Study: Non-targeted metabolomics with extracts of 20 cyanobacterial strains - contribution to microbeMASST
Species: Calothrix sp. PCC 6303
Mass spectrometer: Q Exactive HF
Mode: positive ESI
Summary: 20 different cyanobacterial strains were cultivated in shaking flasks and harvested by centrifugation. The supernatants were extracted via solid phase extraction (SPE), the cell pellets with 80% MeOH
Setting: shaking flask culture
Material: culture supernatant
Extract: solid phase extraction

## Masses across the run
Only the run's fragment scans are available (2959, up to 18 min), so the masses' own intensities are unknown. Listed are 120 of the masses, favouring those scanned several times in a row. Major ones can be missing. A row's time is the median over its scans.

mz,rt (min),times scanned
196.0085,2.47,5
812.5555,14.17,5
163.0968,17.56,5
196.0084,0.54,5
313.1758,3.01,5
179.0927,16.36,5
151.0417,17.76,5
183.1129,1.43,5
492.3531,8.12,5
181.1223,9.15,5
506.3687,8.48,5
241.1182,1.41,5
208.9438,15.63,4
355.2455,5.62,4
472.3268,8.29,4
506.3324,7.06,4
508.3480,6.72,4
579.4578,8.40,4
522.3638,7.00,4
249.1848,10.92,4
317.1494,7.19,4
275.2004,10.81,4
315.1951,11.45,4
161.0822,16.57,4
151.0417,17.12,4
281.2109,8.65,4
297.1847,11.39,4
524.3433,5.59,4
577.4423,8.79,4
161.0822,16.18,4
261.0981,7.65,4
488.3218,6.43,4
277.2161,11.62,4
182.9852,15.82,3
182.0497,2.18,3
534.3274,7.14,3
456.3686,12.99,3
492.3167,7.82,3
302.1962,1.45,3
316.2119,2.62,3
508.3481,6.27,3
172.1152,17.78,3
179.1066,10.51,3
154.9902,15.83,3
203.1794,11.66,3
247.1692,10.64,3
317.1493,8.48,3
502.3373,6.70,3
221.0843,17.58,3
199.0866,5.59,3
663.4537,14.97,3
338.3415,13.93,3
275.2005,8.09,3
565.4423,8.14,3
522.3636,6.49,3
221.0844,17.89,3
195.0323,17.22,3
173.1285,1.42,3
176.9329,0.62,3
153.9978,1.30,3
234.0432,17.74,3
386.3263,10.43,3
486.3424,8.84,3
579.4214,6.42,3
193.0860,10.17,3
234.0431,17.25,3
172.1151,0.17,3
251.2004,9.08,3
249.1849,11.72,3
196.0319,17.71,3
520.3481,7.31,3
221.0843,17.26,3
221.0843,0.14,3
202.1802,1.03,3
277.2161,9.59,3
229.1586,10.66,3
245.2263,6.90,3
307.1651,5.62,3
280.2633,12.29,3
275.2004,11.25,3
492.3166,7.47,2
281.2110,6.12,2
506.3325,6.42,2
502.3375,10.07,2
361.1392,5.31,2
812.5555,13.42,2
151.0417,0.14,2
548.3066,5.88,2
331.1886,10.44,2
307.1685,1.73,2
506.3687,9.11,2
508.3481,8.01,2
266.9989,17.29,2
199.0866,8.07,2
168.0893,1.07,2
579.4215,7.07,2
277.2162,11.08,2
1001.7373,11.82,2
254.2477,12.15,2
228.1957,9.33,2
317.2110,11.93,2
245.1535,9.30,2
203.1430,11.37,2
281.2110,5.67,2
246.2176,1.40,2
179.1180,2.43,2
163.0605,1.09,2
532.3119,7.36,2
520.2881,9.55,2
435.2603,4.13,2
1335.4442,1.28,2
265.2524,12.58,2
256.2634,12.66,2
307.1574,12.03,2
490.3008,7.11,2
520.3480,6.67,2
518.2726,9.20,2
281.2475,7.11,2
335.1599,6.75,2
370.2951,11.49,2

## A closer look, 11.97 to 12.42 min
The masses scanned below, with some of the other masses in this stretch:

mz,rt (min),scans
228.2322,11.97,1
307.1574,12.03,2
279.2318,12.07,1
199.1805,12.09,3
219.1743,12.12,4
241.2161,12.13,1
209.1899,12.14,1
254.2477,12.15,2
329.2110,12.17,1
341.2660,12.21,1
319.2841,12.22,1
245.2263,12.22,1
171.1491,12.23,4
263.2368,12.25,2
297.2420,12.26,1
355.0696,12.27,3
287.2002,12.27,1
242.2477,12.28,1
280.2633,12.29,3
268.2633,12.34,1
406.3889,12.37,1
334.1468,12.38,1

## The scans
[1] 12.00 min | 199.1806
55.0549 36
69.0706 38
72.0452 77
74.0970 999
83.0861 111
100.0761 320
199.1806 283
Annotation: Ion C11H23N2O+, likely [M+H]+ of C11H22N2O; structure open. (p = 0.96). Class: Organic carbonic acids and derivatives.
Peak assignments:
72.0452 = C3H6NO+ (C8H17N lost)
74.0970 = C4H12N+ (C7H11NO lost)
83.0861 = C6H11+ (C5H12N2O lost)
100.0761 = C5H10NO+ (C6H13N lost)
199.1806 = C11H23N2O+ (precursor)
Ranked candidates for C11H22N2O [M+H]+:
3-cyclohexyl-1,1-diethylurea, CCN(CC)C(=O)NC1CCCCC1 20%
other 80%

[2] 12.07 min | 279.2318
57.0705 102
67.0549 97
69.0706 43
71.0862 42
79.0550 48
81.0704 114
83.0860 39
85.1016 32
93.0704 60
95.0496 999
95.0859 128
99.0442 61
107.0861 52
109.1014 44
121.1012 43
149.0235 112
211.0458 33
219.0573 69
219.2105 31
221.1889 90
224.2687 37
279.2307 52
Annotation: Composition C18H31O2+; not identified further. (p = 0.92).
Peak assignments:
57.0705 = C4H9+
67.0549 = C5H7+
69.0706 = C5H9+
71.0862 = C5H11+
79.0550 = C6H7+
81.0704 = C6H9+ (C12H22O2 lost)
93.0704 = C7H9+ (C11H22O2 lost)
95.0496 = C6H7O+ (C12H24O lost)
95.0859 = C7H11+ (C11H20O2 lost)
99.0442 = C5H7O2+ (C13H24 lost)
107.0861 = C8H11+ (C10H20O2 lost)
109.1014 = C8H13+ (C10H18O2 lost)
121.1012 = C9H13+ (C9H18O2 lost)
279.2307 = C18H31O2+ (precursor)

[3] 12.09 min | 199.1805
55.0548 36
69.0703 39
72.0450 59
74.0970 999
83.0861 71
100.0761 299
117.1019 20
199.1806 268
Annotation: Ion C11H23N2O+, likely [M+H]+ of C11H22N2O; structure open. (p = 0.96). Class: Organic carbonic acids and derivatives.
Peak assignments:
72.0450 = C3H6NO+ (C8H17N lost)
74.0970 = C4H12N+ (C7H11NO lost)
83.0861 = C6H11+ (C5H12N2O lost)
100.0761 = C5H10NO+ (C6H13N lost)
199.1806 = C11H23N2O+ (precursor)
Ranked candidates for C11H22N2O [M+H]+:
3-cyclohexyl-1,1-diethylurea, CCN(CC)C(=O)NC1CCCCC1 20%
other 80%

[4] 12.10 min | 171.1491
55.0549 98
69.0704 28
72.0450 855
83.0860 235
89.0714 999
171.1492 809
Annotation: Ion C9H19N2O+, likely [M+H]+ of C9H18N2O; structure open. (p = 0.91).
Peak assignments:
55.0549 = C4H7+ (C5H12N2O lost)
72.0450 = C3H6NO+ (C6H13N lost)
83.0860 = C6H11+ (C3H8N2O lost)
89.0714 = C3H9N2O+ (C6H10 lost)
171.1492 = C9H19N2O+ (precursor)
Ranked candidates for C9H18N2O [M+H]+:
3-Cyclohexyl-1,1-dimethylurea, CN(C)C(=O)NC1CCCCC1 28%
other 72%

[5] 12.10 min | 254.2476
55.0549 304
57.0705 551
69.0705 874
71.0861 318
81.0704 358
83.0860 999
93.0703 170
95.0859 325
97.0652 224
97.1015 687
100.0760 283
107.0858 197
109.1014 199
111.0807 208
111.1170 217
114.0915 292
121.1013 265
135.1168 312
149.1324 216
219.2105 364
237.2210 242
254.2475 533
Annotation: Ion C16H32NO+, likely [M+H]+ of C16H31NO; structure open. (p = 0.75). Class: Fatty Acyls.
Peak assignments:
55.0549 = C4H7+ (C12H25NO lost)
57.0705 = C4H9+ (C12H23NO lost)
69.0705 = C5H9+ (C11H23NO lost)
71.0861 = C5H11+ (C11H21NO lost)
81.0704 = C6H9+ (C10H23NO lost)
83.0860 = C6H11+ (C10H21NO lost)
93.0703 = C7H9+
95.0859 = C7H11+ (C9H21NO lost)
97.0652 = C6H9O+ (C10H23N lost)
97.1015 = C7H13+ (C9H19NO lost)
100.0760 = C5H10NO+ (C11H22 lost)
107.0858 = C8H11+
109.1014 = C8H13+ (C8H19NO lost)
111.0807 = C7H11O+ (C9H21N lost)
111.1170 = C8H15+ (C8H17NO lost)
114.0915 = C6H12NO+ (C10H20 lost)
121.1013 = C9H13+
135.1168 = C10H15+
219.2105 = C16H27+ (H2O + NH3 lost)
237.2210 = C16H29O+ (NH3 lost)
254.2475 = C16H32NO+ (precursor)

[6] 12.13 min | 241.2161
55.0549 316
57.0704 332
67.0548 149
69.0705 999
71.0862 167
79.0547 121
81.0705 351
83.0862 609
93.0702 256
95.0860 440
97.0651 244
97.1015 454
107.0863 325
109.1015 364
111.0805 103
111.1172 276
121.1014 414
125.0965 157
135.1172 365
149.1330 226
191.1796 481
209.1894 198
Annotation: Ion C15H29O2+, likely [M+H]+ of C15H28O2; structure open. (p = 0.77). Class: Fatty Acyls.
Peak assignments:
55.0549 = C4H7+ (C11H22O2 lost)
57.0704 = C4H9+ (C11H20O2 lost)
67.0548 = C5H7+ (C10H22O2 lost)
69.0705 = C5H9+ (C10H20O2 lost)
71.0862 = C5H11+ (C10H18O2 lost)
79.0547 = C6H7+
81.0705 = C6H9+ (C9H20O2 lost)
83.0862 = C6H11+ (C9H18O2 lost)
93.0702 = C7H9+
95.0860 = C7H11+ (C8H18O2 lost)
97.0651 = C6H9O+ (C9H20O lost)
97.1015 = C7H13+ (C8H16O2 lost)
107.0863 = C8H11+
109.1015 = C8H13+ (C7H16O2 lost)
111.0805 = C7H11O+ (C8H18O lost)
111.1172 = C8H15+ (C7H14O2 lost)
121.1014 = C9H13+
125.0965 = C8H13O+ (C7H16O lost)
191.1796 = C14H23+

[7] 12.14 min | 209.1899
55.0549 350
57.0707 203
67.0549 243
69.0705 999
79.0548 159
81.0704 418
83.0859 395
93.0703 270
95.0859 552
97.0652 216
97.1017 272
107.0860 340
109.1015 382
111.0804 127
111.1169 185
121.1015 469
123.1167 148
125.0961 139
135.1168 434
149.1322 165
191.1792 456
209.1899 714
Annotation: Composition C14H25O+; not identified further. (p = 1.00). Class: Fatty Acyls.
Peak assignments:
55.0549 = C4H7+ (C10H18O lost)
57.0707 = C4H9+ (C10H16O lost)
67.0549 = C5H7+ (C9H18O lost)
69.0705 = C5H9+ (C9H16O lost)
79.0548 = C6H7+ (C8H18O lost)
81.0704 = C6H9+ (C8H16O lost)
83.0859 = C6H11+ (C8H14O lost)
93.0703 = C7H9+ (C7H16O lost)
95.0859 = C7H11+ (C7H14O lost)
97.0652 = C6H9O+ (C8H16 lost)
97.1017 = C7H13+ (C7H12O lost)
107.0860 = C8H11+ (C6H14O lost)
109.1015 = C8H13+ (C6H12O lost)
111.0804 = C7H11O+ (C7H14 lost)
111.1169 = C8H15+ (C6H10O lost)
121.1015 = C9H13+ (C5H12O lost)
123.1167 = C9H15+ (C5H10O lost)
125.0961 = C8H13O+ (C6H12 lost)
135.1168 = C10H15+ (C4H10O lost)
149.1322 = C11H17+ (C3H8O lost)
191.1792 = C14H23+ (H2O lost)
209.1899 = C14H25O+ (precursor)

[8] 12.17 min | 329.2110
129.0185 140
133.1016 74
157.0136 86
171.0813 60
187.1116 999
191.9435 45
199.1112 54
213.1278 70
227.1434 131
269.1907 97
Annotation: Composition C21H29O3+; not identified further. (p = 1.00). Class: Prenol lipids.
Peak assignments:
133.1016 = C10H13+ (C11H16O3 lost)
171.0813 = C12H11O+ (C9H18O2 lost)
187.1116 = C13H15O+ (C8H14O2 lost)
199.1112 = C14H15O+ (C7H14O2 lost)
213.1278 = C15H17O+ (C6H12O2 lost)
227.1434 = C16H19O+ (C5H10O2 lost)
269.1907 = C19H25O+ (C2H4O2 lost)

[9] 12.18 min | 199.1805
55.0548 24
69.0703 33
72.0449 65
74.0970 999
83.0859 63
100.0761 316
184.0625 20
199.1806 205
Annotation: Ion C11H23N2O+, likely [M+H]+ of C11H22N2O; structure open. (p = 0.96). Class: Organic carbonic acids and derivatives.
Peak assignments:
72.0449 = C3H6NO+ (C8H17N lost)
74.0970 = C4H12N+ (C7H11NO lost)
83.0859 = C6H11+ (C5H12N2O lost)
100.0761 = C5H10NO+ (C6H13N lost)
199.1806 = C11H23N2O+ (precursor)
Ranked candidates for C11H22N2O [M+H]+:
3-cyclohexyl-1,1-diethylurea, CCN(CC)C(=O)NC1CCCCC1 20%
other 80%

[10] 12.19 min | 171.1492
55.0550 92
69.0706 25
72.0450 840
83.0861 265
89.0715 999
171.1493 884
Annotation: Ion C9H19N2O+, likely [M+H]+ of C9H18N2O; structure open. (p = 0.90).
Peak assignments:
55.0550 = C4H7+ (C5H12N2O lost)
72.0450 = C3H6NO+ (C6H13N lost)
83.0861 = C6H11+ (C3H8N2O lost)
89.0715 = C3H9N2O+ (C6H10 lost)
171.1493 = C9H19N2O+ (precursor)
Ranked candidates for C9H18N2O [M+H]+:
3-Cyclohexyl-1,1-dimethylurea, CN(C)C(=O)NC1CCCCC1 28%
other 72%

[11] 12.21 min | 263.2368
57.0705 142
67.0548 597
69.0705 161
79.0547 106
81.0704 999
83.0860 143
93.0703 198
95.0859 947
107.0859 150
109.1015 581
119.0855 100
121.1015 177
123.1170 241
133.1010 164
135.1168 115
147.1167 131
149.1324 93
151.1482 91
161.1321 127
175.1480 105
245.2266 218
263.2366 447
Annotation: Composition C18H31O+; not identified further. (p = 1.00). Class: Fatty Acyls.
Peak assignments:
57.0705 = C4H9+
67.0548 = C5H7+ (C13H24O lost)
69.0705 = C5H9+ (C13H22O lost)
79.0547 = C6H7+ (C12H24O lost)
81.0704 = C6H9+ (C12H22O lost)
83.0860 = C6H11+ (C12H20O lost)
93.0703 = C7H9+ (C11H22O lost)
95.0859 = C7H11+ (C11H20O lost)
107.0859 = C8H11+ (C10H20O lost)
109.1015 = C8H13+ (C10H18O lost)
119.0855 = C9H11+ (C9H20O lost)
121.1015 = C9H13+ (C9H18O lost)
123.1170 = C9H15+ (C9H16O lost)
133.1010 = C10H13+ (C8H18O lost)
135.1168 = C10H15+ (C8H16O lost)
147.1167 = C11H15+ (C7H16O lost)
149.1324 = C11H17+ (C7H14O lost)
151.1482 = C11H19+ (C7H12O lost)
161.1321 = C12H17+ (C6H14O lost)
175.1480 = C13H19+ (C5H12O lost)
245.2266 = C18H29+ (H2O lost)
263.2366 = C18H31O+ (precursor)

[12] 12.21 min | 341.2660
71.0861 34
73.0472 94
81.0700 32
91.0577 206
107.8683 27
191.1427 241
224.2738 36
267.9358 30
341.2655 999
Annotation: Composition C18H38NaO4+; not identified further. Another ion of the same compound would help confirm this.

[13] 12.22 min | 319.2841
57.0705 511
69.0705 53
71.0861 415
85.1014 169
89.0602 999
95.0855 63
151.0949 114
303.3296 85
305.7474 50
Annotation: C18H38O4, seen as [M+H]+. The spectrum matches Triethylene Glycol Monododecyl Ether, CCCCCCCCCCCCOCCOCCOCCO (MSI level 2). The spectrum does not place double bonds or branches.
Peak assignments:
57.0705 = C4H9+
69.0705 = C5H9+
71.0861 = C5H11+
85.1014 = C6H13+

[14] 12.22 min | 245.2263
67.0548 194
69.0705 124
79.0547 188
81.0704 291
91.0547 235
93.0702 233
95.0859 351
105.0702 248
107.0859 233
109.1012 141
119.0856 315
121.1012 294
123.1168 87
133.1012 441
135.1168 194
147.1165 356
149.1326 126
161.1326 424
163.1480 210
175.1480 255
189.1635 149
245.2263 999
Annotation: Composition C18H29+; not identified further. (p = 1.00).
Peak assignments:
67.0548 = C5H7+ (C13H22 lost)
69.0705 = C5H9+ (C13H20 lost)
79.0547 = C6H7+ (C12H22 lost)
81.0704 = C6H9+ (C12H20 lost)
91.0547 = C7H7+ (C11H22 lost)
93.0702 = C7H9+ (C11H20 lost)
95.0859 = C7H11+ (C11H18 lost)
105.0702 = C8H9+ (C10H20 lost)
107.0859 = C8H11+ (C10H18 lost)
109.1012 = C8H13+ (C10H16 lost)
119.0856 = C9H11+ (C9H18 lost)
121.1012 = C9H13+ (C9H16 lost)
123.1168 = C9H15+ (C9H14 lost)
133.1012 = C10H13+ (C8H16 lost)
135.1168 = C10H15+ (C8H14 lost)
147.1165 = C11H15+ (C7H14 lost)
149.1326 = C11H17+ (C7H12 lost)
161.1326 = C12H17+ (C6H12 lost)
163.1480 = C12H19+ (C6H10 lost)
175.1480 = C13H19+ (C5H10 lost)
189.1635 = C14H21+ (C4H8 lost)
245.2263 = C18H29+ (precursor)
Ranked candidates for C18H30O [M+H-H2O]+:
octadeca-7,9,12,15-tetraen-6-ol, CCC=CCC=CCC=CC=CC(O)CCCCC 38%
octadeca-3,6,10,12-tetraen-9-ol, CCC=CCC=CCC(O)C=CC=CCCCCC 6%
octadeca-4,6,9,12-tetraen-3-ol, CCCCCC=CCC=CCC=CC=CC(O)CC 4%
other 52%

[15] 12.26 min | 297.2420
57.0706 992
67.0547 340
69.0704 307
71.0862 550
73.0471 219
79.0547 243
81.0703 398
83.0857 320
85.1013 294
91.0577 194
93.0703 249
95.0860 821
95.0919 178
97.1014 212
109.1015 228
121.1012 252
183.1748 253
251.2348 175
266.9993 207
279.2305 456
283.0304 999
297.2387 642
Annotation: Fragments with one fitting formula: 121.1012 C9H13+, 109.1015 C8H13+, 97.1014 C7H13+, 95.0860 C7H11+, 93.0703 C7H9+, 85.1013 C6H13+, 83.0857 C6H11+, 81.0703 C6H9+, 79.0547 C6H7+, 69.0704 C5H9+, 67.0547 C5H7+.

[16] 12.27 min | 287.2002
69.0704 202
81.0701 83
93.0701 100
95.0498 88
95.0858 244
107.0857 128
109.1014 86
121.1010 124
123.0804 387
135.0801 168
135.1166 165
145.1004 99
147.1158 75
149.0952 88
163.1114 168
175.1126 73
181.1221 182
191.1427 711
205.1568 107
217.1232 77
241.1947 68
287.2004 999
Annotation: Composition C19H27O2+; not identified further. (p = 1.00).
Peak assignments:
69.0704 = C5H9+
81.0701 = C6H9+
93.0701 = C7H9+ (C12H18O2 lost)
95.0498 = C6H7O+ (C13H20O lost)
95.0858 = C7H11+ (C12H16O2 lost)
107.0857 = C8H11+ (C11H16O2 lost)
109.1014 = C8H13+ (C11H14O2 lost)
121.1010 = C9H13+ (C10H14O2 lost)
123.0804 = C8H11O+ (C11H16O lost)
135.0801 = C9H11O+ (C10H16O lost)
135.1166 = C10H15+ (C9H12O2 lost)
163.1114 = C11H15O+ (C8H12O lost)
175.1126 = C12H15O+ (C7H12O lost)
181.1221 = C11H17O2+ (C8H10 lost)
191.1427 = C13H19O+ (C6H8O lost)
217.1232 = C14H17O2+ (C5H10 lost)
241.1947 = C18H25+ (CH2O2 lost)
287.2004 = C19H27O2+ (precursor)

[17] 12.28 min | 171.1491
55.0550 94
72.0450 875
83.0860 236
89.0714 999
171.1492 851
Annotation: Ion C9H19N2O+, likely [M+H]+ of C9H18N2O; structure open. (p = 0.90).
Peak assignments:
55.0550 = C4H7+ (C5H12N2O lost)
72.0450 = C3H6NO+ (C6H13N lost)
83.0860 = C6H11+ (C3H8N2O lost)
89.0714 = C3H9N2O+ (C6H10 lost)
171.1492 = C9H19N2O+ (precursor)
Ranked candidates for C9H18N2O [M+H]+:
3-Cyclohexyl-1,1-dimethylurea, CN(C)C(=O)NC1CCCCC1 28%
other 72%

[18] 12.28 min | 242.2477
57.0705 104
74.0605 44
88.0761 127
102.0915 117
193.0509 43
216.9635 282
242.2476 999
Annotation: Ion C15H32NO+, likely [M+H]+ of C15H31NO; structure open. (p = 0.71).
Peak assignments:
57.0705 = C4H9+ (C11H23NO lost)
74.0605 = C3H8NO+ (C12H24 lost)
88.0761 = C4H10NO+ (C11H22 lost)
102.0915 = C5H12NO+ (C10H20 lost)
242.2476 = C15H32NO+ (precursor)
Ranked candidates for C15H31NO [M+H]+:
Pentadecanamide, CCCCCCCCCCCCCCC(N)=O 34%
N-(propan-2-yl)dodecanamide, CCCCCCCCCCCC(=O)NC(C)C 5%
other 61%

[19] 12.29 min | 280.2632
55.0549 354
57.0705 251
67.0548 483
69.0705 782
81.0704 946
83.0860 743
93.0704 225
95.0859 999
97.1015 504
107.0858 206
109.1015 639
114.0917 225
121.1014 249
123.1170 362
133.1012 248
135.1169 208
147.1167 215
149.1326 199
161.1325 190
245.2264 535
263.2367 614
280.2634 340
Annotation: Tentatively the lipid FA 18:2 amide (C18H33NO, [M+H]+). (p = 0.66).
Peak assignments:
55.0549 = C4H7+
57.0705 = C4H9+
67.0548 = C5H7+
69.0705 = C5H9+
81.0704 = C6H9+ (C12H25NO lost)
83.0860 = C6H11+ (C12H23NO lost)
93.0704 = C7H9+ (C11H25NO lost)
95.0859 = C7H11+ (C11H23NO lost)
97.1015 = C7H13+ (C11H21NO lost)
107.0858 = C8H11+ (C10H23NO lost)
109.1015 = C8H13+ (C10H21NO lost)
114.0917 = C6H12NO+ (C12H22 lost)
121.1014 = C9H13+ (C9H21NO lost)
123.1170 = C9H15+ (C9H19NO lost)
133.1012 = C10H13+
135.1169 = C10H15+ (C8H19NO lost)
147.1167 = C11H15+
149.1326 = C11H17+ (C7H17NO lost)
245.2264 = C18H29+ (H2O + NH3 lost)
263.2367 = C18H31O+ (NH3 lost)
280.2634 = C18H34NO+ (precursor)

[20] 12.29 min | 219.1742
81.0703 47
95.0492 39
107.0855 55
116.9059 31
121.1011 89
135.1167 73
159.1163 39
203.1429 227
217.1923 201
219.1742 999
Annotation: Composition C15H23O+; not identified further. (p = 0.99).
Peak assignments:
81.0703 = C6H9+ (C9H14O lost)
95.0492 = C6H7O+ (C9H16 lost)
107.0855 = C8H11+ (C7H12O lost)
121.1011 = C9H13+ (C6H10O lost)
135.1167 = C10H15+ (C5H8O lost)
159.1163 = C12H15+ (C3H8O lost)
203.1429 = C14H19O+ (CH4 lost)
219.1742 = C15H23O+ (precursor)

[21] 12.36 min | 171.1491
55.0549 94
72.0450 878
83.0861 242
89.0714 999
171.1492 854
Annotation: Ion C9H19N2O+, likely [M+H]+ of C9H18N2O; structure open. (p = 0.91).
Peak assignments:
55.0549 = C4H7+ (C5H12N2O lost)
72.0450 = C3H6NO+ (C6H13N lost)
83.0861 = C6H11+ (C3H8N2O lost)
89.0714 = C3H9N2O+ (C6H10 lost)
171.1492 = C9H19N2O+ (precursor)
Ranked candidates for C9H18N2O [M+H]+:
3-Cyclohexyl-1,1-dimethylurea, CN(C)C(=O)NC1CCCCC1 28%
other 72%

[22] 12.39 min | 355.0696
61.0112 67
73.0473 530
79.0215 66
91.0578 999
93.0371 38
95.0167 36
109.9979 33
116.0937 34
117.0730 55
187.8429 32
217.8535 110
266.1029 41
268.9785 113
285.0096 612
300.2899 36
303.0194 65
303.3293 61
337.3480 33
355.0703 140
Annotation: Likely siloxane background ion. (p = 0.95)

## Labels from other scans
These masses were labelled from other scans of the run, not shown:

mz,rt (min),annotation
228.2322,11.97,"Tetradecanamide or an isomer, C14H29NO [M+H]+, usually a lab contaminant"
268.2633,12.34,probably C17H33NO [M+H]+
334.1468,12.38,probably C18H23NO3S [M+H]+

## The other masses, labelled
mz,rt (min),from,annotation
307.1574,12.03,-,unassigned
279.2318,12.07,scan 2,C18H31O2+
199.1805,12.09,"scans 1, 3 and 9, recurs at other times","probably C11H22N2O [M+H]+ (perhaps background, or a peak's tail)"
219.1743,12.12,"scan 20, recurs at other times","C15H23O+ (perhaps background, or a peak's tail)"
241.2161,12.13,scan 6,probably C15H28O2 [M+H]+
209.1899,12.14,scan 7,C14H25O+
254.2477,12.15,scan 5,probably C16H31NO [M+H]+
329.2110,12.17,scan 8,C21H29O3+
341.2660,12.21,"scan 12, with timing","probably [M+Na]+ of the molecule that gives 319.2841 (putatively Triethylene Glycol Monododecyl Ether or an isomer), usually a lab contaminant"
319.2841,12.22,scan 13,"putatively Triethylene Glycol Monododecyl Ether or an isomer, C18H38O4 [M+H]+, usually a lab contaminant"
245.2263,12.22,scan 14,C18H29+
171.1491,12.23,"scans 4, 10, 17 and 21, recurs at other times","probably C9H18N2O [M+H]+ (perhaps background, or a peak's tail)"
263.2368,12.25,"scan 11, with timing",probably [M+H-NH3]+ of the molecule that gives 280.2633 (tentatively FA 18:2 amide)
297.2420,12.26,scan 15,unassigned
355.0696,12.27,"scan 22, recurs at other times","probably a siloxane background ion (perhaps background, or a peak's tail)"
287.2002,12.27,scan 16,C19H27O2+
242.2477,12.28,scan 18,probably C15H31NO [M+H]+
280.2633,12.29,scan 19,"tentatively FA 18:2 amide, C18H33NO [M+H]+"
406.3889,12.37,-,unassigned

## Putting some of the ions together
- At 12.22 min, 2 masses probably come from one molecule, putatively Triethylene Glycol Monododecyl Ether or an isomer (C18H38O4), usually a lab contaminant: 319.2841 [M+H]+ and 341.2660 [M+Na]+.
- At 12.29 min, 2 masses probably come from one molecule, tentatively FA 18:2 amide (C18H33NO): 280.2633 [M+H]+ and 263.2368 [M+H-NH3]+.